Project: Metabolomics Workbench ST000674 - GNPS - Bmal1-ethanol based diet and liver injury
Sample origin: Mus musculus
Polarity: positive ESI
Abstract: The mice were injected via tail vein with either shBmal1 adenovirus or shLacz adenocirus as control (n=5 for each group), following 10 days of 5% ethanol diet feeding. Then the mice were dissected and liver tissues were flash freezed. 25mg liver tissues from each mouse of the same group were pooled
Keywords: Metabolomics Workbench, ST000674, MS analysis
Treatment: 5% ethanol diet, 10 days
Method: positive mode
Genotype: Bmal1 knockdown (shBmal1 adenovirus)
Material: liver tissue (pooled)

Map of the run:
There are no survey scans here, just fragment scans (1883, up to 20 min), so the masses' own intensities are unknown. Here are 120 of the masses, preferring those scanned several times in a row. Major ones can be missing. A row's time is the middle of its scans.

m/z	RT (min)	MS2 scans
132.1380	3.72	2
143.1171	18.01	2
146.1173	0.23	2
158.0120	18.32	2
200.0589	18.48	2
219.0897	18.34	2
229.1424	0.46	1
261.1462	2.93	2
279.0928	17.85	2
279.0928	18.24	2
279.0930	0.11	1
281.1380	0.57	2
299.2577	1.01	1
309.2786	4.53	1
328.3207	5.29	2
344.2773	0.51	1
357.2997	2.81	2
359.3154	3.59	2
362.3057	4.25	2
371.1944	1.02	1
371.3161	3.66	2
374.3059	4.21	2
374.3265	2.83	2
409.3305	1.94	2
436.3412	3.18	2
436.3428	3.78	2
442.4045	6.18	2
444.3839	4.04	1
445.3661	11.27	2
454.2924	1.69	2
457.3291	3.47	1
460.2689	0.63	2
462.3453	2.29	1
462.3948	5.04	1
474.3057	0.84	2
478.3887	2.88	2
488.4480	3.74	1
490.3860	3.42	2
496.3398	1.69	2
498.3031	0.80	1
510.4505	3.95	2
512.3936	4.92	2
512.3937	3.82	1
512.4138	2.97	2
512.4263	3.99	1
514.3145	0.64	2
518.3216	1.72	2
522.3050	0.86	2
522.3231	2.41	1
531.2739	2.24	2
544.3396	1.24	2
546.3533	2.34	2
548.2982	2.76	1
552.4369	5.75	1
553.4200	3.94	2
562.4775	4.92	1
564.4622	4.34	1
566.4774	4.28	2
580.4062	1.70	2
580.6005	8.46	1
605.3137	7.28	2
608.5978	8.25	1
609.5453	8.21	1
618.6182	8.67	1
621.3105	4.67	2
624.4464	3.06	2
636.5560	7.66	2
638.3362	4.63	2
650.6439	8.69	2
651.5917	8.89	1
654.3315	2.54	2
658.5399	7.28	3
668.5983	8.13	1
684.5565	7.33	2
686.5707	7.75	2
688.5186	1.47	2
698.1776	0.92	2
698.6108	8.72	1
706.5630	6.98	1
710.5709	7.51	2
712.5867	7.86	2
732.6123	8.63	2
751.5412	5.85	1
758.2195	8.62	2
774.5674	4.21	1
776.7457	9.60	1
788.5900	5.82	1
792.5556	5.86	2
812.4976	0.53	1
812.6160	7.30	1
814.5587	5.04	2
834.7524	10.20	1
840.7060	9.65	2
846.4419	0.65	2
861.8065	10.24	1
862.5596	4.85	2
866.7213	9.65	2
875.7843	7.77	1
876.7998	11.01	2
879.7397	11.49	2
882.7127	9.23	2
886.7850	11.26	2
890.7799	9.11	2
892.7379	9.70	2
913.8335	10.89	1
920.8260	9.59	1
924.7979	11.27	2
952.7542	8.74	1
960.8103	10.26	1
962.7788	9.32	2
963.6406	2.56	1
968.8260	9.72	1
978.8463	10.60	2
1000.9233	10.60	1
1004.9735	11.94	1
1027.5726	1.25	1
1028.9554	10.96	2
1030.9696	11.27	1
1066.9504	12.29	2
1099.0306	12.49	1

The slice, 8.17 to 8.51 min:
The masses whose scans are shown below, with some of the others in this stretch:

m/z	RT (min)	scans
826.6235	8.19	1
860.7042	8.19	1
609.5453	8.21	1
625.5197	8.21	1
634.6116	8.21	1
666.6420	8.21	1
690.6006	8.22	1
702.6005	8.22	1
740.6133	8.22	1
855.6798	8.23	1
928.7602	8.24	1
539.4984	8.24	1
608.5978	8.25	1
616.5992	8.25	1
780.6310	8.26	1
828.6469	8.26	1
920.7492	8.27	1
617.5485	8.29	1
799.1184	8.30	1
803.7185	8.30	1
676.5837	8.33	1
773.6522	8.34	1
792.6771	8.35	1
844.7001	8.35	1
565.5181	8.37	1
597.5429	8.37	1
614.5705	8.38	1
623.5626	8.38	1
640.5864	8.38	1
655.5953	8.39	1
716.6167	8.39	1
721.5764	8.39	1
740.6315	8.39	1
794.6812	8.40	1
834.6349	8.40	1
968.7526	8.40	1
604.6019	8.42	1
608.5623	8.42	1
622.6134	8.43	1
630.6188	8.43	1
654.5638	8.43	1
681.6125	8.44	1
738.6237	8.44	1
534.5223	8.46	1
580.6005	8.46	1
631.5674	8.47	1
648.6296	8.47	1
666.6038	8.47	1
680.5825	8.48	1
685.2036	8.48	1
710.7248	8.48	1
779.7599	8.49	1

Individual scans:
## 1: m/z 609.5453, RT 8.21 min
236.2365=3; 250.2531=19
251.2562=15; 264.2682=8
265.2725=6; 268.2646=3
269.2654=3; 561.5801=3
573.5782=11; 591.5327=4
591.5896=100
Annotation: Tentative composition C38H73O5+. Some main peaks are unassigned, so the spectrum may be mixed.

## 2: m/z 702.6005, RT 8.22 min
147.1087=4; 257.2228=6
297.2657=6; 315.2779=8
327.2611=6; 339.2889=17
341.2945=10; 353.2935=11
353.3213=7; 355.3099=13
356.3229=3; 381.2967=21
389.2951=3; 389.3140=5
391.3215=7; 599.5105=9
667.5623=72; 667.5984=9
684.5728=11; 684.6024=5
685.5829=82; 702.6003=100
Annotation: Composition C42H81NNaO5+; not identified further. This ion alone may not settle the call.
Peaks:
353.3213 = C26H41+
381.2967 = C21H42NaO4+
391.3215 = C25H43O3+
702.6003 = C42H81NNaO5+ precursor

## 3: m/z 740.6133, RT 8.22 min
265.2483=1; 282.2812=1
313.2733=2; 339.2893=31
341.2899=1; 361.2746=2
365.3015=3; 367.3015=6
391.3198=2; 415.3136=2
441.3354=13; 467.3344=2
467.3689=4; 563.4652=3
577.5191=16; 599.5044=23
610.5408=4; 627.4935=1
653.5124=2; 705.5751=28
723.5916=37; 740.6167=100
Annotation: Ion C47H82NO5+, likely [M+NH4]+ of C47H78O5; structure open. Likely class: Glycerolipids.
Peaks:
313.2733 = C19H37O3+
339.2893 = C21H39O3+
361.2746 = C23H37O3+
367.3015 = C26H39O+
391.3198 = C25H43O3+
441.3354 = C29H45O3+
563.4652 = C35H63O5+
577.5191 = C37H69O4+
599.5044 = C39H67O4+
610.5408 = C37H72NO5+
653.5124 = C42H69O5+ (loss of C5H13N)
723.5916 = C47H79O5+ (loss of NH3)
740.6167 = C47H82NO5+ precursor

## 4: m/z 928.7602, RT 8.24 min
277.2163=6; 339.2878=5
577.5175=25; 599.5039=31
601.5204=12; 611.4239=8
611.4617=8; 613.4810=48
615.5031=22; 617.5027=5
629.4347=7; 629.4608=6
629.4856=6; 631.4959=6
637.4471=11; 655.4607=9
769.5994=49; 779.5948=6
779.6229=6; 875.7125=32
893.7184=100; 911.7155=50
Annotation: Tentative composition C57H102NO8+.
Peaks:
277.2163 = C18H29O2+
339.2878 = C21H39O3+
577.5175 = C37H69O4+
599.5039 = C39H67O4+
601.5204 = C39H69O4+
613.4810 = C39H65O5+
631.4959 = C39H67O6+
769.5994 = C48H81O7+
875.7125 = C57H95O6+ (loss of 2 H2O + NH3)
893.7184 = C57H97O7+ (loss of H2O + NH3)

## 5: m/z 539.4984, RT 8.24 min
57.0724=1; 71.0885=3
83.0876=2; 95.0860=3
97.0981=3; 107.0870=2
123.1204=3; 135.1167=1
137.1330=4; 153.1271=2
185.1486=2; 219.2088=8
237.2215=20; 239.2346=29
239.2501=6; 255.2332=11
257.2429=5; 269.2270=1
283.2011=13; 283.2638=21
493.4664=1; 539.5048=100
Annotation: Low-mass fragments fit 137.1330 C10H17+, 95.0860 C7H11+. No formula scored well. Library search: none.

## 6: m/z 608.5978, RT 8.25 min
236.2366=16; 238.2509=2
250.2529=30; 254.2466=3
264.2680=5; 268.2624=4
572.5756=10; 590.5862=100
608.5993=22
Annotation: A weak lead: Cer 39:1;O2, C39H77NO3, [M+H]+.
Peaks:
236.2366 = C16H30N+
250.2529 = C17H32N+
264.2680 = C18H34N+
572.5756 = C39H74NO+ (loss of 2 H2O)
590.5862 = C39H76NO2+ (loss of H2O)
608.5993 = C39H78NO3+ precursor

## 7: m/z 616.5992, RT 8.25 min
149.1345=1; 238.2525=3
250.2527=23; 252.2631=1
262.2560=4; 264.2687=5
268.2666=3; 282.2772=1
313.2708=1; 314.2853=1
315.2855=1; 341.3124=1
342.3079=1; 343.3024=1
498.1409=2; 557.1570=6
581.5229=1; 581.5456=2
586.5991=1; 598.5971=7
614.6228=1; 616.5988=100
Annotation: A weak lead: Cer 41:2;O2, C41H79NO3, [M+H-H2O]+. This scan alone may not settle the call.
Peaks:
238.2525 = C16H32N+
250.2527 = C17H32N+
264.2687 = C18H34N+
616.5988 = C41H78NO2+ precursor

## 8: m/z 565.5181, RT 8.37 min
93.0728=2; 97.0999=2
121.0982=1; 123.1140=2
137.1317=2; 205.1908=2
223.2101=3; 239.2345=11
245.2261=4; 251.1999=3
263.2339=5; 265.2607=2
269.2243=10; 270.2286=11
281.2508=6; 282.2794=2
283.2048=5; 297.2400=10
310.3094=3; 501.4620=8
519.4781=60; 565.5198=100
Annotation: Composition C36H69O4+; not identified further. This ion alone may not settle the call.
Peaks:
245.2261 = C18H29+
251.1999 = C16H27O2+
519.4781 = C34H63O3+ (loss of C2H6O)
565.5198 = C36H69O4+ precursor

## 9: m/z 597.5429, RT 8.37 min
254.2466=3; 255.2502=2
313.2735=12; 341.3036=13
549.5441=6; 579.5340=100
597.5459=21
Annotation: Ion C37H73O5+, likely [M+H]+ of C37H72O5; structure open. Likely class: Glycerolipids.
Peaks:
313.2735 = C19H37O3+
341.3036 = C21H41O3+
579.5340 = C37H71O4+ (loss of H2O)
597.5459 = C37H73O5+ precursor

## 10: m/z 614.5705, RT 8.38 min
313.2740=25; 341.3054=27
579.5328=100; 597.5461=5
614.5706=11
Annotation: Appears at about the same time as scan 9, and together they fit one molecule, C37H72O5, as [M+H]+ there and [M+NH4]+ here. DG 16:0_18:0, C37H72O5, [M+NH4]+; diacylglycerol by its class-specific fragments.
Peaks:
313.2740 = C19H37O3+
341.3054 = C21H41O3+
579.5328 = C37H71O4+ (loss of H2O + NH3)
597.5461 = C37H73O5+ (loss of NH3)
614.5706 = C37H76NO5+ precursor

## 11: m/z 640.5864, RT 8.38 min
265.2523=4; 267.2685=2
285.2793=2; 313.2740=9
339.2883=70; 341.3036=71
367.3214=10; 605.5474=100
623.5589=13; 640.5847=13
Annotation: Lipid: DG 18:0_18:1 (C39H74O5, [M+NH4]+).
Peaks:
313.2740 = C19H37O3+
339.2883 = C21H39O3+
341.3036 = C21H41O3+
367.3214 = C23H43O3+
605.5474 = C39H73O4+ (loss of H2O + NH3)
623.5589 = C39H75O5+ (loss of NH3)
640.5847 = C39H78NO5+ precursor

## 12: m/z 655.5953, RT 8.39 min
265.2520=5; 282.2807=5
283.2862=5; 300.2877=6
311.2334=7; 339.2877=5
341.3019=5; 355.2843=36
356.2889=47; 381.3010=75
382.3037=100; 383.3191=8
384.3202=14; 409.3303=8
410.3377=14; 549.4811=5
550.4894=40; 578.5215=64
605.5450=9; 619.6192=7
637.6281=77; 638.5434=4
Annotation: Tentative composition C39H79N2O5+. This ion alone may not settle the call.

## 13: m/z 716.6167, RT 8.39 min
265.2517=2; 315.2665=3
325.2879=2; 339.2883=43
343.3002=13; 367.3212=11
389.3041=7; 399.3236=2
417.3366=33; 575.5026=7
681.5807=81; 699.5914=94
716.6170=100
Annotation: The fragments point to diacylglycerol: DG 18:1_24:4, C45H78O5, [M+NH4]+.
Peaks:
339.2883 = C21H39O3+
343.3002 = C24H39O+
367.3212 = C23H43O3+
389.3041 = C25H41O3+
417.3366 = C27H45O3+
575.5026 = C37H67O4+
681.5807 = C45H77O4+ (loss of H2O + NH3)
699.5914 = C45H79O5+ (loss of NH3)
716.6170 = C45H82NO5+ precursor

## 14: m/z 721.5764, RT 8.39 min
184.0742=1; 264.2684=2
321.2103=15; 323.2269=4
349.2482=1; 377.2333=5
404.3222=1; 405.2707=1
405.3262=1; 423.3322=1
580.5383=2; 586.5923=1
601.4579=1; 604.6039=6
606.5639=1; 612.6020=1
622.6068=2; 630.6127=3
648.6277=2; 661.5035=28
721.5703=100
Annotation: Composition C45H78NaO5+; not identified further. This ion alone may not settle the call.

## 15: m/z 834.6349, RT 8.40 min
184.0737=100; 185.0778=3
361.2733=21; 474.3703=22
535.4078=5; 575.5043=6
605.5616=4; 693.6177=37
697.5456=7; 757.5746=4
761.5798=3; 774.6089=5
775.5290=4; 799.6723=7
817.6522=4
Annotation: Precursor ion composition C49H89NO7P+; no structure assigned.
Peaks:
184.0737 = C5H15NO4P+
361.2733 = C23H37O3+
474.3703 = C26H53NO4P+
575.5043 = C37H67O4+
693.6177 = C47H81O3+

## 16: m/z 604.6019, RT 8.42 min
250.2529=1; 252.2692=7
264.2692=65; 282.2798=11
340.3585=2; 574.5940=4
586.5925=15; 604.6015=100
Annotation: Composition C40H78NO2+; not identified further. Likely class: Sphingolipids.
Peaks:
252.2692 = C17H34N+
264.2692 = C18H34N+
282.2798 = C18H36NO+
574.5940 = C39H76NO+ (loss of CH2O)
586.5925 = C40H76NO+ (loss of H2O)
604.6015 = C40H78NO2+ precursor

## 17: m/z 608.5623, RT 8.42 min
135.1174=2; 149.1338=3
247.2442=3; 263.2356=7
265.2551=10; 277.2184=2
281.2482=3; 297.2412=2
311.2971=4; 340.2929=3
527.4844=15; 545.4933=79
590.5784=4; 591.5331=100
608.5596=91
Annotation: Tentative composition C38H74NO4+.
Peaks:
263.2356 = C18H31O+
527.4844 = C36H63O2+
545.4933 = C36H65O3+
591.5331 = C38H71O4+ (loss of NH3)
608.5596 = C38H74NO4+ precursor

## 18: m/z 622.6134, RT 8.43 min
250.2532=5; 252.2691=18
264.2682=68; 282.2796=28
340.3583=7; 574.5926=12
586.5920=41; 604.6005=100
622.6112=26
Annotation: The fragments point to ceramide: Cer 18:1;O2/22:0, C40H79NO3, [M+H]+.
Peaks:
250.2532 = C17H32N+
252.2691 = C17H34N+
264.2682 = C18H34N+
282.2796 = C18H36NO+
340.3583 = C22H46NO+
574.5926 = C39H76NO+ (loss of CH4O2)
586.5920 = C40H76NO+ (loss of 2 H2O)
604.6005 = C40H78NO2+ (loss of H2O)
622.6112 = C40H80NO3+ precursor

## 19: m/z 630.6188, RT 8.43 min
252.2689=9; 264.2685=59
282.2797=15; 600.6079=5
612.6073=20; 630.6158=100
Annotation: Composition C42H80NO2+; not identified further. Likely class: Sphingolipids.
Peaks:
252.2689 = C17H34N+
264.2685 = C18H34N+
282.2797 = C18H36NO+
600.6079 = C41H78NO+ (loss of CH2O)
612.6073 = C42H78NO+ (loss of H2O)
630.6158 = C42H80NO2+ precursor

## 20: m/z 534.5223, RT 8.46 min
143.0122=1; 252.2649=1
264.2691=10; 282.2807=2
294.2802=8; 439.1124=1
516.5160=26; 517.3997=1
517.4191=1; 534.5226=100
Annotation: ceramide; Cer 18:1;O2/17:0; C35H69NO3; [M+H-H2O]+.
Peaks:
264.2691 = C18H34N+
282.2807 = C18H36NO+
294.2802 = C19H36NO+
516.5160 = C35H66NO+ (loss of H2O)
534.5226 = C35H68NO2+ precursor

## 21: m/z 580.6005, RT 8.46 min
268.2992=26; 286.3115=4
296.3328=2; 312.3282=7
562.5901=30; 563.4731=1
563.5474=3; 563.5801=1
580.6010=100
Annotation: Ion C38H78NO2+, likely [M+H]+ of C38H77NO2; structure open.
Peaks:
268.2992 = C18H38N+
286.3115 = C18H40NO+
296.3328 = C20H42N+
562.5901 = C38H76NO+ (loss of H2O)
580.6010 = C38H78NO2+ precursor
Ranked candidates for C38H77NO2 [M+H]+:
N-(1-hydroxyoctadecan-2-yl)icosanamide, CCCCCCCCCCCCCCCCCCCC(=O)NC(CO)CCCCCCCCCCCCCCCC (0.46)
N-[(2S,3R)-3-hydroxyoctadecan-2-yl]icosanamide, CCCCCCCCCCCCCCCCCCCC(=O)NC(C)C(O)CCCCCCCCCCCCCCC (0.09)
other (0.45)

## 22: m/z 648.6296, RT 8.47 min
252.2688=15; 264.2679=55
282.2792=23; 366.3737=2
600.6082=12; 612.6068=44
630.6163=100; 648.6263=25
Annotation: ceramide; Cer 18:1;O2/24:1; C42H81NO3; [M+H]+.
Peaks:
252.2688 = C17H34N+
264.2679 = C18H34N+
282.2792 = C18H36NO+
600.6082 = C41H78NO+ (loss of CH4O2)
612.6068 = C42H78NO+ (loss of 2 H2O)
630.6163 = C42H80NO2+ (loss of H2O)
648.6263 = C42H82NO3+ precursor

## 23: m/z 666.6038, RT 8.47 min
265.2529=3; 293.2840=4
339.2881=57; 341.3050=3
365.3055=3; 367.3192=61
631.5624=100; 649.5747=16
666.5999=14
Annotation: diacylglycerol; DG 18:1_20:1; C41H76O5; [M+NH4]+.
Peaks:
339.2881 = C21H39O3+
367.3192 = C23H43O3+
649.5747 = C41H77O5+ (loss of NH3)
666.5999 = C41H80NO5+ precursor

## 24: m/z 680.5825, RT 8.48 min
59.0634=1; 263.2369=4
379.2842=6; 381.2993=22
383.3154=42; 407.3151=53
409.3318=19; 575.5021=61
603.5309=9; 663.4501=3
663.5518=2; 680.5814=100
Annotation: Ion C41H78NO6+, likely [M+NH4]+ of C41H74O6; structure open. Likely class: Glycerolipids.
Peaks:
263.2369 = C18H31O+
379.2842 = C23H39O4+
381.2993 = C23H41O4+
383.3154 = C23H43O4+
407.3151 = C25H43O4+
409.3318 = C25H45O4+
575.5021 = C37H67O4+
680.5814 = C41H78NO6+ precursor

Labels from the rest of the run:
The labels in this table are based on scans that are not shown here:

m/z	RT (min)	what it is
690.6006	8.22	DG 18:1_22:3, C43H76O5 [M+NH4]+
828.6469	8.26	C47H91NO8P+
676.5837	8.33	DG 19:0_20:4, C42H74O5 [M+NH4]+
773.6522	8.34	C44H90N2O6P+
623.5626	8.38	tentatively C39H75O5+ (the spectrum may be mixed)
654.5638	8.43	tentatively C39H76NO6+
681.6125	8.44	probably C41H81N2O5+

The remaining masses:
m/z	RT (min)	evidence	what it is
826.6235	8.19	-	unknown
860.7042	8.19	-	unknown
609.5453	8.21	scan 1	tentatively C38H73O5+ (the spectrum may be mixed)
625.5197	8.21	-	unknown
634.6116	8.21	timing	probably [M+H]+ of the molecule that gives 616.5992 (tentatively Cer 41:2;O2)
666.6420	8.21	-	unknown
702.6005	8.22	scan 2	probably C42H81NNaO5+
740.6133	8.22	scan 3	probably C47H78O5 [M+NH4]+
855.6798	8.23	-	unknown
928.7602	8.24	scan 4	tentatively C57H102NO8+
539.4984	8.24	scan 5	unknown
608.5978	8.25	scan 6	tentatively Cer 39:1;O2, C39H77NO3 [M+H]+
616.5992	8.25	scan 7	tentatively Cer 41:2;O2, C41H79NO3 [M+H-H2O]+
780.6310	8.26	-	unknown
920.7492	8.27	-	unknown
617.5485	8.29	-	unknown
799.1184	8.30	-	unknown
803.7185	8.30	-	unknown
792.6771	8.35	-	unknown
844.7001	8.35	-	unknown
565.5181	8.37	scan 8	probably C36H69O4+
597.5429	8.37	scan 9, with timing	probably [M+H]+ of the molecule that gives 614.5705 (DG 16:0_18:0)
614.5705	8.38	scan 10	DG 16:0_18:0, C37H72O5 [M+NH4]+
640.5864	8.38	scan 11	DG 18:0_18:1, C39H74O5 [M+NH4]+
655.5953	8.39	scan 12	tentatively C39H79N2O5+
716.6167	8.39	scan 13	DG 18:1_24:4, C45H78O5 [M+NH4]+
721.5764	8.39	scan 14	probably C45H78NaO5+
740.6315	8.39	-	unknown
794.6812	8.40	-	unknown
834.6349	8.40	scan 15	C49H89NO7P+
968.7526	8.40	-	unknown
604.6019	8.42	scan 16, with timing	probably [M+H-H2O]+ of the molecule that gives 622.6134 (Cer 18:1;O2/22:0)
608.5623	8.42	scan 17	tentatively C38H74NO4+
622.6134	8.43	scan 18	Cer 18:1;O2/22:0, C40H79NO3 [M+H]+
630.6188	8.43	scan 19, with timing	probably [M+H-H2O]+ of the molecule that gives 648.6296 (Cer 18:1;O2/24:1)
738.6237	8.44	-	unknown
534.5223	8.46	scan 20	Cer 18:1;O2/17:0, C35H69NO3 [M+H-H2O]+
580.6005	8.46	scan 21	probably C38H77NO2 [M+H]+
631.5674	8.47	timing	probably [M+H-H2O]+ of the molecule that gives 666.6038 (DG 18:1_20:1)
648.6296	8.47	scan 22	Cer 18:1;O2/24:1, C42H81NO3 [M+H]+
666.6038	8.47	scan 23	DG 18:1_20:1, C41H76O5 [M+NH4]+
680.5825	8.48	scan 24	probably C41H74O6 [M+NH4]+
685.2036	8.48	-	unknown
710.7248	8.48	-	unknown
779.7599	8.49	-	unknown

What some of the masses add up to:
- At 8.25 min, 2 masses probably come from one molecule, tentatively Cer 41:2;O2 (C41H79NO3): 616.5992 [M+H-H2O]+ and 634.6116 [M+H]+.
- At 8.38 min, 2 masses probably come from one molecule, DG 16:0_18:0 (C37H72O5): 614.5705 [M+NH4]+ and 597.5429 [M+H]+.
- At 8.43 min, 2 masses probably come from one molecule, Cer 18:1;O2/22:0 (C40H79NO3): 622.6134 [M+H]+ and 604.6019 [M+H-H2O]+.
- At 8.47 min, 2 masses probably come from one molecule, Cer 18:1;O2/24:1 (C42H81NO3): 648.6296 [M+H]+ and 630.6188 [M+H-H2O]+.
- At 8.47 min, 2 masses probably come from one molecule, DG 18:1_20:1 (C41H76O5): 666.6038 [M+NH4]+ and 631.5674 [M+H-H2O]+.